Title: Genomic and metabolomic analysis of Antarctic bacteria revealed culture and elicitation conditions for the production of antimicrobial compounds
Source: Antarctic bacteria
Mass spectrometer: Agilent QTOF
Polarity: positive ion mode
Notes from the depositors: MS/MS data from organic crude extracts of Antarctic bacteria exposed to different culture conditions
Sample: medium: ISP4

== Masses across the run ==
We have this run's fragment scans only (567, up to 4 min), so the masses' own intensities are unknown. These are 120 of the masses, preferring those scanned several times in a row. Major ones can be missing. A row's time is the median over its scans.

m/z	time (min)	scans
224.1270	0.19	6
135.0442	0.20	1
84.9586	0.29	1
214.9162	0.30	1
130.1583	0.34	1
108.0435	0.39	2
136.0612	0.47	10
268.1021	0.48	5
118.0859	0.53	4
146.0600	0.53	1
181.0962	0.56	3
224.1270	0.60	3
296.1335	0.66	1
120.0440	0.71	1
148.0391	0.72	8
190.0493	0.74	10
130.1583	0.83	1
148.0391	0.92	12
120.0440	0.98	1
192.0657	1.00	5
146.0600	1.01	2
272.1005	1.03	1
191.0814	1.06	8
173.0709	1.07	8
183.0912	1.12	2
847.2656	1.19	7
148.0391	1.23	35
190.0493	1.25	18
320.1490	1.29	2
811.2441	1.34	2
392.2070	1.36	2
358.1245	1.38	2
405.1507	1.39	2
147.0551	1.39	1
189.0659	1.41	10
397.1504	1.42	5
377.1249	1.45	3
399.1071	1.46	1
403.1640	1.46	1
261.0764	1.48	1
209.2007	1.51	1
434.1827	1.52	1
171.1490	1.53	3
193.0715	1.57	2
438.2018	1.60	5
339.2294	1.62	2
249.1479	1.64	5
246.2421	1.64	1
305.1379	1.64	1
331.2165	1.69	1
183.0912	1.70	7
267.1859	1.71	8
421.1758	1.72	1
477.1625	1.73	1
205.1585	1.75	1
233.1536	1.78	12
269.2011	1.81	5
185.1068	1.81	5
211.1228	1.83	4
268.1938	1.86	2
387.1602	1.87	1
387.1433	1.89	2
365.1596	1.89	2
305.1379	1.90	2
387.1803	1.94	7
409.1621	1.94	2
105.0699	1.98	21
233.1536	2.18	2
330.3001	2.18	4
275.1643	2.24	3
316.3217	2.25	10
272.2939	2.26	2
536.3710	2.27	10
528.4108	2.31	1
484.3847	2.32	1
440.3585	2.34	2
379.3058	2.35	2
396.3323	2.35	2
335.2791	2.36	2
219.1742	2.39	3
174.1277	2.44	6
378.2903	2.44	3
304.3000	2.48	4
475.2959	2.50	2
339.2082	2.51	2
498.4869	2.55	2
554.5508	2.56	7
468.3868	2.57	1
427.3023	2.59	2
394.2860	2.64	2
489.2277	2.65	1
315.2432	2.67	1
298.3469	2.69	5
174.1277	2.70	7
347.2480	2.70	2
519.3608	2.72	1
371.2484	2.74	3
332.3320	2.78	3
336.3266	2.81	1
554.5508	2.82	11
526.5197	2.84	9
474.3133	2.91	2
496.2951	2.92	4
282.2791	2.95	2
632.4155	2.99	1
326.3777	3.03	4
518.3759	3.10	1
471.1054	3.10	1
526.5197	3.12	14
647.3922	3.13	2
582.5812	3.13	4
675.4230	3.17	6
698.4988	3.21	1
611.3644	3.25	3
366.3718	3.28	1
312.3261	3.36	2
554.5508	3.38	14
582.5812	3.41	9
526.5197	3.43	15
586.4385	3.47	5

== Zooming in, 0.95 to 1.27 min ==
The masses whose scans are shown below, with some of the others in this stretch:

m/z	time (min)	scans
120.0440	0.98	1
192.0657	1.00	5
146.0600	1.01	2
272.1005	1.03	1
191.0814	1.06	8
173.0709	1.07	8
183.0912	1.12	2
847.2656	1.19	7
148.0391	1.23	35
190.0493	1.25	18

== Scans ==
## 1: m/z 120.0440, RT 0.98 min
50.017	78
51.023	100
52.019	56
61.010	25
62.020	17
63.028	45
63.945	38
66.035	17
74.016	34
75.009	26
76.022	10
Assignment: Likely formula C7H5NO ([M+H]+, ion C7H6NO+). (p = 0.95).
Peaks:
- 51.023 C4H3+ loss of C3H3NO
- 52.019 C3H2N+ loss of C4H4O
- 66.035 C4H4N+ loss of C3H2O
Candidates for C7H5NO [M+H]+, with the chance of each:
- 0.24 Anthranil, c1ccc2nocc2c1
- 0.12 Phenyl isocyanate, O=C=Nc1ccccc1
- 0.08 Benzisoxazole, c1ccc2oncc2c1
- 0.03 7-azabicyclo[4.2.0]octa-1,3,5-trien-8-one, O=C1Nc2ccccc21
- 0.53 something else

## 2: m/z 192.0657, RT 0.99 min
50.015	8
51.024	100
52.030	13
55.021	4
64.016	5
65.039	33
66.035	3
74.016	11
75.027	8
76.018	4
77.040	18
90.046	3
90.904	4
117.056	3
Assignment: Composition C10H10NO3+; not identified further. (p = 1.00).
Peaks:
- 51.024 C4H3+
- 64.016 C4H2N+
- 65.039 C5H5+

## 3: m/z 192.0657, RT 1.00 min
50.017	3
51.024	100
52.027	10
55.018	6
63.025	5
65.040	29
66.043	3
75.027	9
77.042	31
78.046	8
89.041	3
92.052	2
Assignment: Composition C10H10NO3+; not identified further. This scan alone may not settle the call. (p = 0.95).
Peaks:
- 51.024 C4H3+
- 55.018 C3H3O+

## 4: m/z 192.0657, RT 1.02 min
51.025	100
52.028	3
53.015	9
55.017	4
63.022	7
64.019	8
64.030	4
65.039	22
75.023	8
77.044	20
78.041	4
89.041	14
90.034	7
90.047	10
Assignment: Composition C10H10NO3+; not identified further. This scan alone may not settle the call. Some main peaks are unassigned, so the spectrum may be mixed.

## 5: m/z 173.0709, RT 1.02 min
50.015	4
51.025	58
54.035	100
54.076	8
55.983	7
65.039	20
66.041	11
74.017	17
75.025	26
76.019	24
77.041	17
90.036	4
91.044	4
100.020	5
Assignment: Likely formula C10H8N2O ([M+H]+, ion C10H9N2O+). This scan alone may not settle the call. (p = 0.87).
Peaks:
- 54.035 C3H4N+
- 65.039 C5H5+

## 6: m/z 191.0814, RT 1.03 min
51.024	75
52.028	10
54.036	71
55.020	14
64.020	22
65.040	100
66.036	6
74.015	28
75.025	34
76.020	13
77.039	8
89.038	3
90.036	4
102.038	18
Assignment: Composition C10H11N2O2+; not identified further. This ion alone may not settle the call. Some main peaks are unassigned, so the spectrum may be mixed.

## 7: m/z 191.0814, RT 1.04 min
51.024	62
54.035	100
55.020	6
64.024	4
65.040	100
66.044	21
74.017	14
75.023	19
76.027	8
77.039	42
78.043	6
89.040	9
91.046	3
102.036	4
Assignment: Tentative composition C10H11N2O2+. This ion alone may not settle the call. Some main peaks are unassigned, so the spectrum may be mixed.

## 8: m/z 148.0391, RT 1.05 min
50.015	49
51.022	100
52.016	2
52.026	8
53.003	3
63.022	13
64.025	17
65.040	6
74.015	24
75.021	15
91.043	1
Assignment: Composition C8H6NO2+; not identified further. (p = 0.97).
Peaks:
- 51.022 C4H3+ loss of C4H3NO2
- 63.022 C5H3+ loss of C3H3NO2

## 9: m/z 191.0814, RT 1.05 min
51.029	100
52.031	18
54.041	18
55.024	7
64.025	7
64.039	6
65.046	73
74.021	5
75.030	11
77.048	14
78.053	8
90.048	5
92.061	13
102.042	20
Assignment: Composition C10H11N2O2+; not identified further. This scan alone may not settle the call.

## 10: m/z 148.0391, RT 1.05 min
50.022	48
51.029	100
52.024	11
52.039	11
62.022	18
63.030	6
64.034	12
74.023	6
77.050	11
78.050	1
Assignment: Composition C8H6NO2+; not identified further. This scan alone may not settle the call. Some main peaks are unassigned, so the spectrum may be mixed.

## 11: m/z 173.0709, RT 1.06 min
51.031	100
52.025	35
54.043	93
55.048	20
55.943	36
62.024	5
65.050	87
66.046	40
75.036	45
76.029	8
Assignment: Composition C10H9N2O+; not identified further. This scan alone may not settle the call. Some main peaks are unassigned, so the spectrum may be mixed.

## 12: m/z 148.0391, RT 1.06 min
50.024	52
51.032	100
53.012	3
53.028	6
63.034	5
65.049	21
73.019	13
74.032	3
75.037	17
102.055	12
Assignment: Composition C8H6NO2+; not identified further. This scan alone may not settle the call.

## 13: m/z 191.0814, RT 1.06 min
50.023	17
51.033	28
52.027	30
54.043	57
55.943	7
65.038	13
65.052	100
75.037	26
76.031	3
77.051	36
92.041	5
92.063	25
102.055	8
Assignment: Composition C10H11N2O2+; not identified further. This scan alone may not settle the call. Some main peaks are unassigned, so the spectrum may be mixed.

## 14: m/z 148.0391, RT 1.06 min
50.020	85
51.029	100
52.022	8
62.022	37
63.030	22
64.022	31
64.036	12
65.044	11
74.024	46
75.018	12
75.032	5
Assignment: Composition C8H6NO2+; not identified further. This scan alone may not settle the call. Some main peaks are unassigned, so the spectrum may be mixed.

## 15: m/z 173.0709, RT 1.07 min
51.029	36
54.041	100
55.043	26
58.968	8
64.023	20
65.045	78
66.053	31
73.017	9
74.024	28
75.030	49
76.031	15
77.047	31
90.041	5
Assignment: Composition C10H9N2O+; not identified further. This scan alone may not settle the call. Some main peaks are unassigned, so the spectrum may be mixed.

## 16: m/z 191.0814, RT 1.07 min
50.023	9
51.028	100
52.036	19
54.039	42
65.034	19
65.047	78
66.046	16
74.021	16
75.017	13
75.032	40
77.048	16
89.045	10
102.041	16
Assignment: Composition C10H11N2O2+; not identified further. This scan alone may not settle the call.

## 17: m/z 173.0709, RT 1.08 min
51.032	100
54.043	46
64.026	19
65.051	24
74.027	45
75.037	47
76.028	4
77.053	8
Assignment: Composition C10H9N2O+; not identified further. This scan alone may not settle the call. Some main peaks are unassigned, so the spectrum may be mixed.

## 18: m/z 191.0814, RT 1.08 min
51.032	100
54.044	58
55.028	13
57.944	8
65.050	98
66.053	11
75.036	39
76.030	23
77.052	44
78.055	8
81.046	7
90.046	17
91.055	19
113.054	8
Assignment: Composition C10H11N2O2+; not identified further. This scan alone may not settle the call. Some main peaks are unassigned, so the spectrum may be mixed.

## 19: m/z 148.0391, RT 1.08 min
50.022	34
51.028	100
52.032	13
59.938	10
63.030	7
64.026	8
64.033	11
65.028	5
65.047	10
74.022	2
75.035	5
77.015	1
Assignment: Composition C8H6NO2+; not identified further. This scan alone may not settle the call. Some main peaks are unassigned, so the spectrum may be mixed.

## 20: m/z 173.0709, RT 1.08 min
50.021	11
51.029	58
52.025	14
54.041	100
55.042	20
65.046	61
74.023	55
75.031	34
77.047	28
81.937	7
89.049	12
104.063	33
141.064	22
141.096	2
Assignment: Composition C10H9N2O+; not identified further. This scan alone may not settle the call. Some main peaks are unassigned, so the spectrum may be mixed.

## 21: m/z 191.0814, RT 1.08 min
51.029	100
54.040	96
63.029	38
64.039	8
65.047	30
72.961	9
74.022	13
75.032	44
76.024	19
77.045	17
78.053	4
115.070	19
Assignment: Composition C10H11N2O2+; not identified further. This scan alone may not settle the call. Some main peaks are unassigned, so the spectrum may be mixed.

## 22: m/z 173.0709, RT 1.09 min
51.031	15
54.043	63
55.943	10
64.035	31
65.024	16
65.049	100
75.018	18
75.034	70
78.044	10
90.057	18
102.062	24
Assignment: Composition C10H9N2O+; not identified further. This scan alone may not settle the call. Some main peaks are unassigned, so the spectrum may be mixed.

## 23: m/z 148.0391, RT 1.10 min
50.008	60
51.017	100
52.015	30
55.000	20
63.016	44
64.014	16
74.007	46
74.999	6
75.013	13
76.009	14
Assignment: Tentative composition C8H6NO2+. Some main peaks are unassigned, so the spectrum may be mixed.

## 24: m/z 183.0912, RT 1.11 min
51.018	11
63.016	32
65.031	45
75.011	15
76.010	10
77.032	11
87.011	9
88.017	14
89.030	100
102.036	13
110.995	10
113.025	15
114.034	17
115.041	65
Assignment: Tentative composition C12H11N2+. This scan alone may not settle the call. Some main peaks are unassigned, so the spectrum may be mixed.

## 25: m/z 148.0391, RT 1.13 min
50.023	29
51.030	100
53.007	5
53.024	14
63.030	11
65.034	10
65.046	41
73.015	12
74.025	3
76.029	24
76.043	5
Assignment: Composition C8H6NO2+; not identified further. This scan alone may not settle the call. Some main peaks are unassigned, so the spectrum may be mixed.

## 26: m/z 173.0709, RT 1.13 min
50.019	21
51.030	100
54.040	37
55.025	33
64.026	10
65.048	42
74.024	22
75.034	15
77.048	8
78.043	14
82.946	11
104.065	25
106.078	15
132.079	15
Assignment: Tentative composition C10H9N2O+. This scan alone may not settle the call. Some main peaks are unassigned, so the spectrum may be mixed.

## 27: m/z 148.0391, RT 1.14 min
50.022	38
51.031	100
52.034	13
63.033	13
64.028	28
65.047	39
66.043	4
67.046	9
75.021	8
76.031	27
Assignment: Composition C8H6NO2+; not identified further. This scan alone may not settle the call.

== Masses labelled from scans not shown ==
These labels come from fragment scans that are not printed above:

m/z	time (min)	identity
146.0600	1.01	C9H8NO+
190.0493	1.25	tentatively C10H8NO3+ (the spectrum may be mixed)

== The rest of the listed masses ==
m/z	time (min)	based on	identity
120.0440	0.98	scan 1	probably C7H5NO [M+H]+
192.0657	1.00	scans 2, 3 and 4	C10H10NO3+
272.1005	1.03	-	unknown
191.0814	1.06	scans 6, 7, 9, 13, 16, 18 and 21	probably C10H11N2O2+ (the spectrum may be mixed)
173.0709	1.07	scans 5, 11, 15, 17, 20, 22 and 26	probably C10H8N2O [M+H]+
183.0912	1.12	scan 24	tentatively C12H11N2+ (the spectrum may be mixed)
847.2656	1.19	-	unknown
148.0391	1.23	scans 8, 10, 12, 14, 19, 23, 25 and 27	C8H6NO2+